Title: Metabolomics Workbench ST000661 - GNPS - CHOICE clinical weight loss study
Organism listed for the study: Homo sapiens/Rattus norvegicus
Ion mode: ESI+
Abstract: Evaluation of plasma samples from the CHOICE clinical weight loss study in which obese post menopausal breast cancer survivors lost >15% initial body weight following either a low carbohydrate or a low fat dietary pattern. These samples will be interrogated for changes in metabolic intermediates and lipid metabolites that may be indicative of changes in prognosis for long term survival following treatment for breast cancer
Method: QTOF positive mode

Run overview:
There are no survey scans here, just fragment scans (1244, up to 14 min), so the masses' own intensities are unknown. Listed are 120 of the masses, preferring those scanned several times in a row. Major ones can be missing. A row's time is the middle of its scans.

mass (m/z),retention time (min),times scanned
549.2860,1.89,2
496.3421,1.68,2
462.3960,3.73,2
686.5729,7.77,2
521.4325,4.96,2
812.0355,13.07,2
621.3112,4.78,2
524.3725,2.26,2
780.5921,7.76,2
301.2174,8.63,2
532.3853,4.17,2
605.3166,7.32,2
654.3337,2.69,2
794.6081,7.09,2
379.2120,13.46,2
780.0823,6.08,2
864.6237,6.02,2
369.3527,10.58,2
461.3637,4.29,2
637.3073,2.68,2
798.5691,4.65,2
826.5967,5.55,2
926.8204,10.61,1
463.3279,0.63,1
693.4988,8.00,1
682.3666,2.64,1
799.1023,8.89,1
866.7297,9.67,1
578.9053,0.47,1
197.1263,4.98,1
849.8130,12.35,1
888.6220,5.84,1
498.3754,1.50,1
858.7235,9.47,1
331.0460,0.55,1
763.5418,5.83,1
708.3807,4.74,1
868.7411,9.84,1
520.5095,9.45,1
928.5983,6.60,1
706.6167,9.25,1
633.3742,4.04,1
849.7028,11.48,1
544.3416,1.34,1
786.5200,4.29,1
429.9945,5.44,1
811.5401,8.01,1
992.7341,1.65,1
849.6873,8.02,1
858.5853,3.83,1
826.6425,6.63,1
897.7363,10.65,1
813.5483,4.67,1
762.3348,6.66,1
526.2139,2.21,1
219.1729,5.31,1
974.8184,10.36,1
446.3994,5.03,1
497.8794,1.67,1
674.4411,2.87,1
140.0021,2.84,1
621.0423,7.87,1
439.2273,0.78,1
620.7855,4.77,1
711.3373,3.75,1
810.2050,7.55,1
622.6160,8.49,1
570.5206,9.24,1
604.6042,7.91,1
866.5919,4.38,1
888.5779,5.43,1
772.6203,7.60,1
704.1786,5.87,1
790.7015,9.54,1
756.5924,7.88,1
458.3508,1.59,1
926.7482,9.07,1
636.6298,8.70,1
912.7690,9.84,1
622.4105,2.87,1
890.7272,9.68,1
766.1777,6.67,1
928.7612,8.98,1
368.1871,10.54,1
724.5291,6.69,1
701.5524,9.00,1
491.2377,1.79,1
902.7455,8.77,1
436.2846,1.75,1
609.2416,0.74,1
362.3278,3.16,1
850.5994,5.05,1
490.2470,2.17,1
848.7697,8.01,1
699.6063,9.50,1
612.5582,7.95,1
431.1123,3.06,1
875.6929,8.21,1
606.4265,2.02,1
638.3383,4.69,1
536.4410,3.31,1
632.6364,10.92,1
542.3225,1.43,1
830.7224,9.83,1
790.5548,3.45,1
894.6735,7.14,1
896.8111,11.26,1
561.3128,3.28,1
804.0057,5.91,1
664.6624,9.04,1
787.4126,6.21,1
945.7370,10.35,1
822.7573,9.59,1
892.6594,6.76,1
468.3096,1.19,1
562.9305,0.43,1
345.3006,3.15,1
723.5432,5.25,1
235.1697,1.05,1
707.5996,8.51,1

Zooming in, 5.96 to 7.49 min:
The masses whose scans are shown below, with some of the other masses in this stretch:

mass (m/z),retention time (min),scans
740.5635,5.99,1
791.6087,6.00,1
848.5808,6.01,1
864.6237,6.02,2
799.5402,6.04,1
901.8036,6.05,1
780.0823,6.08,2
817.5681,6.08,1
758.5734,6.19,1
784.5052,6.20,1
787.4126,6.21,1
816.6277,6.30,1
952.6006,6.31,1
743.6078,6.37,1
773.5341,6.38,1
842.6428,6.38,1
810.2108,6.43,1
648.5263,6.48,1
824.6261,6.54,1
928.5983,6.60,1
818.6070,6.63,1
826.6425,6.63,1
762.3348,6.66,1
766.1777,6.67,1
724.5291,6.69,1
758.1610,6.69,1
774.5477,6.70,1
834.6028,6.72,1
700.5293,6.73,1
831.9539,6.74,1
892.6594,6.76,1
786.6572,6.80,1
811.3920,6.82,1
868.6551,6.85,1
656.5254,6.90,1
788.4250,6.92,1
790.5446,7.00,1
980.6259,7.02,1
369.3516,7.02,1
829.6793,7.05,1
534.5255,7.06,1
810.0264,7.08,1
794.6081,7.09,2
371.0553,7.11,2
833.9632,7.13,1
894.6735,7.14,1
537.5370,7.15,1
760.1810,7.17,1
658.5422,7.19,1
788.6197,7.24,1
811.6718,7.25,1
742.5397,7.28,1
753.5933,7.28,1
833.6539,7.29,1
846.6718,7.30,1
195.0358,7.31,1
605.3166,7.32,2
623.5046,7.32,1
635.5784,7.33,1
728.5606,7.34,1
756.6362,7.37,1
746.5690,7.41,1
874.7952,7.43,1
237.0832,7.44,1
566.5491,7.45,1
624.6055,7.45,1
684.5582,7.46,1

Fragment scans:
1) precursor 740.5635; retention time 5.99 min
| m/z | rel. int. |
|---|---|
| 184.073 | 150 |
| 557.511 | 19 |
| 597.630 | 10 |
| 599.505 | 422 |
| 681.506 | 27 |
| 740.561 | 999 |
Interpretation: Composition C42H79NO7P+; not identified further. (p = 0.91).
Fragment ions: 557.511: C41H65+ | 599.505: C39H67O4+ | 740.561: C42H79NO7P+ (precursor)

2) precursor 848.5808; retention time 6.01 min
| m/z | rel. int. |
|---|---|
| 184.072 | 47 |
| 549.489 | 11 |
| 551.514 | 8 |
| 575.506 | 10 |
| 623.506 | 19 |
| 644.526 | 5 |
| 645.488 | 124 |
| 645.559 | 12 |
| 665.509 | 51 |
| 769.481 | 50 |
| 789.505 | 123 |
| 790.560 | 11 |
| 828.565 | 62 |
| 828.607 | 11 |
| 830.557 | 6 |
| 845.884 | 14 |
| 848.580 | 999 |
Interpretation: Probably PC 38:4;O, C46H84NO9P, as [M+Na]+. (p = 0.80).
Fragment ions: 575.506: C37H67O4+ | 789.505: C43H75NaO9P+ loss of C3H9N | 848.580: C46H84NNaO9P+ (precursor)

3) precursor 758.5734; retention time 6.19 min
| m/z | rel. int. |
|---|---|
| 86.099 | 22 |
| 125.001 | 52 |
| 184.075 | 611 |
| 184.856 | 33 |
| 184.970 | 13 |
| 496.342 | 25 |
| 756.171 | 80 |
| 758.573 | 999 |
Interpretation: PC 34:2, C42H80NO8P, [M+H]+; phosphatidylcholine by its class-specific fragments. Only the total of carbons and double bonds is known.
Fragment ions: 125.001: C2H6O4P+ | 184.075: C5H15NO4P+ | 496.342: C24H51NO7P+ | 758.573: C42H81NO8P+ (precursor)

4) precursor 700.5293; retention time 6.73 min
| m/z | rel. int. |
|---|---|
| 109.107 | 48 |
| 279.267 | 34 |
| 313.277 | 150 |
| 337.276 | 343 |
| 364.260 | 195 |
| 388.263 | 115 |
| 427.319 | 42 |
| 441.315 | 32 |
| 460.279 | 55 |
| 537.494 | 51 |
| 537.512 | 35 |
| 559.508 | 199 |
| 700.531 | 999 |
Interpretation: Tentatively the lipid PE O-34:3 (C39H74NO7P, [M+H]+). (p = 0.55).
Fragment ions: 313.277: C22H35N+• | 337.276: C21H37O3+ | 364.260: C18H39NO4P+ | 388.263: C20H39NO4P+ | 427.319: C21H48O6P+ | 441.315: C25H46O4P+ | 537.494: C37H63NO+• | 559.508: C37H67O3+ | 700.531: C39H75NO7P+ (precursor)

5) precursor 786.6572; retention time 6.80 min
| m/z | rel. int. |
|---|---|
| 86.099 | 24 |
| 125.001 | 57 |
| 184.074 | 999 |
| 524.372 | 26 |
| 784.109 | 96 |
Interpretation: Probably SM 40:2;O2, C45H89N2O6P, as [M+H]+. The selected precursor is its M+1 isotope peak. (p = 0.81)

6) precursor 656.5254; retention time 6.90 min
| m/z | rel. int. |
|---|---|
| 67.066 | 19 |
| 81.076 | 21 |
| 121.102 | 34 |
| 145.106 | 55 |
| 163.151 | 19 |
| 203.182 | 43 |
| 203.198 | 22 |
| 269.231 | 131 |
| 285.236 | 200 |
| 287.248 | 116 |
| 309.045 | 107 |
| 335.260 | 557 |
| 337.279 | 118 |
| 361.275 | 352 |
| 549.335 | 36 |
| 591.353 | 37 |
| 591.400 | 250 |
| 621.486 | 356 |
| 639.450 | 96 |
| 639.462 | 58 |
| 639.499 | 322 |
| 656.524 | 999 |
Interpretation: Composition C41H70NO5+; not identified further. (p = 1.00).
Fragment ions: 121.102: C9H13+ | 335.260: C21H35O3+ | 337.279: C24H35N+• | 361.275: C23H37O3+ | 621.486: C41H65O4+ loss of H2O + NH3 | 639.499: C41H67O5+ loss of NH3 | 656.524: C41H70NO5+ (precursor)

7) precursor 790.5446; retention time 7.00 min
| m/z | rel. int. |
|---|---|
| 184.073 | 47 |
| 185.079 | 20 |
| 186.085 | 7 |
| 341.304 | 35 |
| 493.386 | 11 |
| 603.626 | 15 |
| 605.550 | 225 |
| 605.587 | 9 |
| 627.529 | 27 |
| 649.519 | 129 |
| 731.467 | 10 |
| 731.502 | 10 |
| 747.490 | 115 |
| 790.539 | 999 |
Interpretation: Tentative composition C45H77NO8P+. This scan alone may not settle the call. (p = 0.78).
Fragment ions: 184.073: C5H15NO4P+ | 341.304: C21H41O3+ | 605.550: C39H73O4+ | 731.467: C42H68O8P+ loss of C3H9N | 731.502: C43H72O7P+ loss of C2H5NO | 747.490: C42H70NO8P+• | 790.539: C45H77NO8P+ (precursor)

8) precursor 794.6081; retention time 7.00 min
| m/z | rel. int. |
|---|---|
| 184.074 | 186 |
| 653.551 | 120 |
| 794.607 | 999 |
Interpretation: Probably PC O-38:5, C46H84NO7P, as [M+H]+. (p = 0.83).
Fragment ions: 184.074: C5H15NO4P+ | 794.607: C46H85NO7P+ (precursor)

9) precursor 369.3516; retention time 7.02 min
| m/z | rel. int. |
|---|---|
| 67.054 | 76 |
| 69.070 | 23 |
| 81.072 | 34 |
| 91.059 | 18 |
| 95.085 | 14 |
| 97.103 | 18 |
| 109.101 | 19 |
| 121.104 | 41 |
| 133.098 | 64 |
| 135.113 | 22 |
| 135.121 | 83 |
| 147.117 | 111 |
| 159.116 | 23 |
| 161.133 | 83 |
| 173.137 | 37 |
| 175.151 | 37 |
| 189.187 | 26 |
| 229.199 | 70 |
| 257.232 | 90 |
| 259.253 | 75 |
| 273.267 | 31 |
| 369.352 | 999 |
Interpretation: Tentative composition C27H45+.

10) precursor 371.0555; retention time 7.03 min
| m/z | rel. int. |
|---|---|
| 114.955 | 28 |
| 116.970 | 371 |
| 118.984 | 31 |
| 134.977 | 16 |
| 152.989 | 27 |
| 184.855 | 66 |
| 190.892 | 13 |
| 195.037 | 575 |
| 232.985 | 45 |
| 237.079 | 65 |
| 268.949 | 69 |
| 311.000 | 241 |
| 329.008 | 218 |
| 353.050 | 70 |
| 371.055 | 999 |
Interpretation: Reads as metal adduct ion. (p = 0.78)

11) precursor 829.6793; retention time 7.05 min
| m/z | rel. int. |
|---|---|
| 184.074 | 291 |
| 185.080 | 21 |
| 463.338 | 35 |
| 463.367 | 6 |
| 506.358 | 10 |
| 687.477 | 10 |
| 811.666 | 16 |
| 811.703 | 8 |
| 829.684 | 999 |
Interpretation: C47H94N2O7P+; most likely C47H93N2O7P as [M+H]+. No structure assigned. This scan alone may not settle the call. (p = 0.79).
Fragment ions: 184.074: C5H15NO4P+ | 811.666: C47H92N2O6P+ loss of H2O | 829.684: C47H94N2O7P+ (precursor)

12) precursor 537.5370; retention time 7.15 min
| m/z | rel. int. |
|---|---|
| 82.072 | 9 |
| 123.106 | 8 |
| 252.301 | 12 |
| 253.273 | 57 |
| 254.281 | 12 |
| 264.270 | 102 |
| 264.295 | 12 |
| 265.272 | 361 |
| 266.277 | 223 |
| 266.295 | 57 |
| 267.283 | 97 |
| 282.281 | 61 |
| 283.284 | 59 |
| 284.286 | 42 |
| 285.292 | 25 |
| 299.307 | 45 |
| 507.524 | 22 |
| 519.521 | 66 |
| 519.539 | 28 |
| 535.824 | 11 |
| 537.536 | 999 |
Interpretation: Tentative composition C34H69N2O2+. This spectrum alone may not be enough to confirm it.

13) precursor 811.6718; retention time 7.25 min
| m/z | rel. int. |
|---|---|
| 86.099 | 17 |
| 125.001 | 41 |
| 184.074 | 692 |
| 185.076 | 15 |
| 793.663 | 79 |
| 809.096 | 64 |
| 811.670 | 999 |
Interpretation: Lipid: SM 42:3;O2 (C47H91N2O6P, [M+H]+). Only the total of carbons and double bonds is known.
Fragment ions: 125.001: C2H6O4P+ | 184.074: C5H15NO4P+ | 793.663: C47H90N2O5P+ loss of H2O | 811.670: C47H92N2O6P+ (precursor)

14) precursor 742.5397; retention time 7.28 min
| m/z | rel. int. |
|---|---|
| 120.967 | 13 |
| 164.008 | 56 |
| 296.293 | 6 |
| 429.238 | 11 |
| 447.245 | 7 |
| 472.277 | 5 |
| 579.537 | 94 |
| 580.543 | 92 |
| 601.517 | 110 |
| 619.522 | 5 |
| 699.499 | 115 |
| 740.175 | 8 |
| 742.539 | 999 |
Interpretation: C39H78NNaO8P+; most likely C39H78NO8P as [M+Na]+. No structure assigned. (p = 0.88).
Fragment ions: 164.008: C2H8NNaO4P+ | 429.238: C20H39NaO6P+ | 601.517: C37H70NaO4+ | 619.522: C37H73NaO3P+ | 699.499: C37H73NaO8P+ loss of C2H5N | 742.539: C39H78NNaO8P+ (precursor)

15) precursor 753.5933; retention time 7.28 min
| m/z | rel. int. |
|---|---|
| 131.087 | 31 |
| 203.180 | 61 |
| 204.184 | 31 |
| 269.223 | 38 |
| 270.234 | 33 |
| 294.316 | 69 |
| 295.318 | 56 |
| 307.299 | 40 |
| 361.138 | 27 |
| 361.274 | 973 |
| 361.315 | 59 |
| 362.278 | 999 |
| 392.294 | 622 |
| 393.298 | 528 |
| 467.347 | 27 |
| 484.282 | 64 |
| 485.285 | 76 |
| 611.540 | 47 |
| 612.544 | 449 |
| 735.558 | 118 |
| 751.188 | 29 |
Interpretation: Candidate ion formulas, none certain: C43H82N2O6P+ 0.43.

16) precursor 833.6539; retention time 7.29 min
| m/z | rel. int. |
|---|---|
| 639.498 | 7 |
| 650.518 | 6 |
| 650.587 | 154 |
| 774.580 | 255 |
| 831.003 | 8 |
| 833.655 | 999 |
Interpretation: Appears at about the same time as scan 13, and the two masses fit one molecule, C47H91N2O6P, as [M+H]+ there and [M+Na]+ here. Lipid SM 42:3;O2 (C47H91N2O6P, [M+Na]+); chains and positions are not fixed. (p = 0.97).
Fragment ions: 774.580: C44H82NNaO6P+ loss of C3H9N | 833.655: C47H91N2NaO6P+ (precursor)

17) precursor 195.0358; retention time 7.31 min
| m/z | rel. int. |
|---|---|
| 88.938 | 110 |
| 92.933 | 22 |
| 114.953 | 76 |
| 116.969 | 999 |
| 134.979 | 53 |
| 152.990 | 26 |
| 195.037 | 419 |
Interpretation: Reads as inorganic or metal-containing ion. (p = 0.80)

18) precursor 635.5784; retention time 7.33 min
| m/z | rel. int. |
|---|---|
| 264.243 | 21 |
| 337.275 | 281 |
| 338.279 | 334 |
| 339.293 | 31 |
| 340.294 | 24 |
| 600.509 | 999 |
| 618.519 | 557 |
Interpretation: Tentative composition C42H76NaO2+. This ion alone may not settle the call. Some main peaks are unassigned, so the spectrum may be mixed.

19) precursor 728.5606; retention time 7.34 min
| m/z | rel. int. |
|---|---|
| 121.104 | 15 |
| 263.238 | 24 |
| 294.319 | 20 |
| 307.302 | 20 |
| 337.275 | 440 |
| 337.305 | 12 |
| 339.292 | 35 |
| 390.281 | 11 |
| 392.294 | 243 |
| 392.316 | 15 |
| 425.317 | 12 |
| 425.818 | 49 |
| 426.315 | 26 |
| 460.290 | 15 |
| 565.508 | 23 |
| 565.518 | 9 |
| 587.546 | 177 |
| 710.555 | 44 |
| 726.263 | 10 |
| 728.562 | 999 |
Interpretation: Tentatively the lipid PE O-36:3 (C41H78NO7P, [M+H]+). (p = 0.51).
Fragment ions: 263.238: C18H31O+ | 307.302: C21H39O+ | 337.275: C21H37O3+ | 339.292: C21H39O3+ | 426.315: C24H45NO3P+ | 728.562: C41H79NO7P+ (precursor)

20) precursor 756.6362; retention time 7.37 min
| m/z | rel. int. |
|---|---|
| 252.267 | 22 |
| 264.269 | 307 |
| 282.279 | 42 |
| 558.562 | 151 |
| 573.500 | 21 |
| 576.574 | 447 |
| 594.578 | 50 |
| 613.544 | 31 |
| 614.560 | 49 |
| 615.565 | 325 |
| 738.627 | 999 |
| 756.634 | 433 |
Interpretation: [M+H]+ of HexCer 18:1;O2/20:0, C44H85NO8 (rule-based lipid annotation).
Fragment ions: 264.269: C18H34N+ | 282.279: C18H36NO+ | 558.562: C38H72NO+ | 576.574: C38H74NO2+ | 738.627: C44H84NO7+ loss of H2O | 756.634: C44H86NO8+ (precursor)

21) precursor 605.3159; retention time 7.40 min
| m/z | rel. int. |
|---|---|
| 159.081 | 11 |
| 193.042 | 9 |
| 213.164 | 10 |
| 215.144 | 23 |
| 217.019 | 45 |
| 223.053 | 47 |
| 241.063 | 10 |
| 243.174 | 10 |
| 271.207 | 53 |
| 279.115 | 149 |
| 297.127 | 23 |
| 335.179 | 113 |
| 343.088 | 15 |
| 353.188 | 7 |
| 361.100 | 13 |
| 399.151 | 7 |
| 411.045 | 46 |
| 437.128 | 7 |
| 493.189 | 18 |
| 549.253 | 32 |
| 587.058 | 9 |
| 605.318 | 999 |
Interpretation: C33H50O6P2, [M+H]+: Bis (2,4-di-tert-butylphenyl) pentaerythritol diphosphite or an isomer (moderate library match). CC(C)(C)c1ccc(OP2OCC3(CO2)COP(Oc2ccc(C(C)(C)C)cc2C(C)(C)C)OC3)c(C(C)(C)C)c1.
Fragment ions: 159.081: C11H11O+ | 213.164: C16H21+ | 215.144: C15H19O+ | 223.053: C11H12O3P+ | 243.174: C17H23O+ | 271.207: C19H27O+ | 279.115: C15H20O3P+ | 335.179: C19H28O3P+ | 605.318: C33H51O6P2+ (precursor)

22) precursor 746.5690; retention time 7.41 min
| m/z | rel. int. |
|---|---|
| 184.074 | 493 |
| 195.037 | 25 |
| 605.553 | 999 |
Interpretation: Composition C41H81NO8P+; not identified further. (p = 1.00). Likely class: Glycerophospholipids.
Fragment ions: 184.074: C5H15NO4P+ | 605.553: C39H73O4+

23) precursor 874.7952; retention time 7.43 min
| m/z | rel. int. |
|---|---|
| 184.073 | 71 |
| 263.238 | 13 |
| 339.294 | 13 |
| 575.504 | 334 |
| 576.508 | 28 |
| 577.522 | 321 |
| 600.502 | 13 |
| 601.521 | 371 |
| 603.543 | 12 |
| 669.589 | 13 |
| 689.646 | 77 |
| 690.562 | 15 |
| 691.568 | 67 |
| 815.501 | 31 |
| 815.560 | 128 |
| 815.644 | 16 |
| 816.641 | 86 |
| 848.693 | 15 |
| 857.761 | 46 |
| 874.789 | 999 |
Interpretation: C55H104NO6+; most likely C55H100O6 as [M+NH4]+. No structure assigned. (p = 0.95).
Fragment ions: 575.504: C37H67O4+ | 577.522: C37H69O4+ | 601.521: C39H69O4+ | 689.646: C45H85O4+ | 857.761: C55H101O6+ loss of NH3 | 874.789: C55H104NO6+ (precursor)

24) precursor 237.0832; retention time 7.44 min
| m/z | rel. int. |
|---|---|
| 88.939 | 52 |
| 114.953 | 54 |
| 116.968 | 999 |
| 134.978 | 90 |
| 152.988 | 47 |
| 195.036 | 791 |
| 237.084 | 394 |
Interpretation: Reads as inorganic or metal-containing ion. (p = 0.93)

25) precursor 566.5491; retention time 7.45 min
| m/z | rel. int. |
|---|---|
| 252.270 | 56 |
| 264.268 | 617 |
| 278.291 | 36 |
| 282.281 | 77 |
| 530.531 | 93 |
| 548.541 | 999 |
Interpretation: [M+H]+ of Cer 18:1;O2/18:0, C36H71NO3 (rule-based lipid annotation). Double-bond positions are not determined.
Fragment ions: 252.270: C17H34N+ | 264.268: C18H34N+ | 282.281: C18H36NO+ | 530.531: C36H68NO+ loss of 2 H2O | 548.541: C36H70NO2+ loss of H2O

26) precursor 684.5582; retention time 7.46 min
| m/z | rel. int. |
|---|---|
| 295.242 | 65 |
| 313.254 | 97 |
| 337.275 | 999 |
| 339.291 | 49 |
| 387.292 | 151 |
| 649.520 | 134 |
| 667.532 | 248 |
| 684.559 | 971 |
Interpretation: diacylglycerol; DG 18:2_22:5; C43H70O5; [M+NH4]+. Double-bond positions are not determined.
Fragment ions: 295.242: C22H31+ | 313.254: C22H33O+ | 337.275: C21H37O3+ | 339.291: C21H39O3+ | 387.292: C25H39O3+ | 649.520: C43H69O4+ loss of H2O + NH3 | 667.532: C43H71O5+ loss of NH3 | 684.559: C43H74NO5+ (precursor)

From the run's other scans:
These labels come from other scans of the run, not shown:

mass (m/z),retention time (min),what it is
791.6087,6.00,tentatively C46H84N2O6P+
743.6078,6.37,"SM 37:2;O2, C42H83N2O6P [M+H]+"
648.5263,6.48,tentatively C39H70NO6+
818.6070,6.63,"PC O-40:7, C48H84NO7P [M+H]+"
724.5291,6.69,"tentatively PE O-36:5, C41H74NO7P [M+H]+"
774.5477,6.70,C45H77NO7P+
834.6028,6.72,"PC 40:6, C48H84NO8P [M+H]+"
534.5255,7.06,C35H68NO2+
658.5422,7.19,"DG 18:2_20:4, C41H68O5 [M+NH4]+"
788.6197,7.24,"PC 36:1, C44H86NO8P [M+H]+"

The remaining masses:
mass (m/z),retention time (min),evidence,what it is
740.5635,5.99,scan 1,C42H79NO7P+
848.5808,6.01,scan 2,"likely PC 38:4;O, C46H84NO9P [M+Na]+"
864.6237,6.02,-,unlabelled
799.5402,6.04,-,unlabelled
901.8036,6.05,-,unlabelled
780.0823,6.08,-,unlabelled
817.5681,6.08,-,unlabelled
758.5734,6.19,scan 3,"PC 34:2, C42H80NO8P [M+H]+"
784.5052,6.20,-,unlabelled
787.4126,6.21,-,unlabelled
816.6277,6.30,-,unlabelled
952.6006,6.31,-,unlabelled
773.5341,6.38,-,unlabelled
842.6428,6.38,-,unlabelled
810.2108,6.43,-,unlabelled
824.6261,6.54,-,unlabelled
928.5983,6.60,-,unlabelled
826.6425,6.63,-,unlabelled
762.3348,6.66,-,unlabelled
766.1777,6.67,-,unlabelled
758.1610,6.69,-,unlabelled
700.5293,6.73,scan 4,"tentatively PE O-34:3, C39H74NO7P [M+H]+"
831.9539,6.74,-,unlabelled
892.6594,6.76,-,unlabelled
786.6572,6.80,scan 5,perhaps an isotope peak of C45H90N2O6P+
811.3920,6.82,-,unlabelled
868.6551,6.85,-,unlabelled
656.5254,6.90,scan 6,C41H70NO5+
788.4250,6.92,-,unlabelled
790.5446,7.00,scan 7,tentatively C45H77NO8P+
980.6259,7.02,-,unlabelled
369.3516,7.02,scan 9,tentatively C27H45+
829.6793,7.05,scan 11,probably C47H93N2O7P [M+H]+
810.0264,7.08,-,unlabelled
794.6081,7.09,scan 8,"likely PC O-38:5, C46H84NO7P [M+H]+"
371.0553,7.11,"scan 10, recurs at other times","probably a metal adduct ion (perhaps background, or a peak's tail)"
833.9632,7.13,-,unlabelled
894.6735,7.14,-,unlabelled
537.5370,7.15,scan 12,tentatively C34H69N2O2+
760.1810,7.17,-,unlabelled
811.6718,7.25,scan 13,"SM 42:3;O2, C47H91N2O6P [M+H]+"
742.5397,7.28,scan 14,probably C39H78NO8P [M+Na]+
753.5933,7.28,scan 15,unlabelled
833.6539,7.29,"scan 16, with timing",probably [M+Na]+ of the molecule that gives 811.6718 (SM 42:3;O2)
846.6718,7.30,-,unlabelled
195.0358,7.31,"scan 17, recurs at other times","probably an inorganic or metal-containing ion (perhaps background, or a peak's tail)"
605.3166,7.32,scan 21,"tentatively Bis (2,4-di-tert-butylphenyl) pentaerythritol diphosphite or an isomer, C33H50O6P2 [M+H]+, usually a lab contaminant"
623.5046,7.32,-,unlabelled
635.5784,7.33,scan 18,tentatively C42H76NaO2+ (the spectrum may be mixed)
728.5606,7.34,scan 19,"tentatively PE O-36:3, C41H78NO7P [M+H]+"
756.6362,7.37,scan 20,"HexCer 18:1;O2/20:0, C44H85NO8 [M+H]+"
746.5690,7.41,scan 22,C41H81NO8P+
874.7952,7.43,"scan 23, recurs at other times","probably C55H100O6 [M+NH4]+ (perhaps background, or a peak's tail)"
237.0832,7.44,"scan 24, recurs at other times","probably an inorganic or metal-containing ion (perhaps background, or a peak's tail)"
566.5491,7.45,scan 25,"Cer 18:1;O2/18:0, C36H71NO3 [M+H]+"
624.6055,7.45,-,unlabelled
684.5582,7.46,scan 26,"DG 18:2_22:5, C43H70O5 [M+NH4]+"

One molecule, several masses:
- At 7.25 min, 2 masses probably come from one molecule, SM 42:3;O2 (C47H91N2O6P): 811.6718 [M+H]+ and 833.6539 [M+Na]+.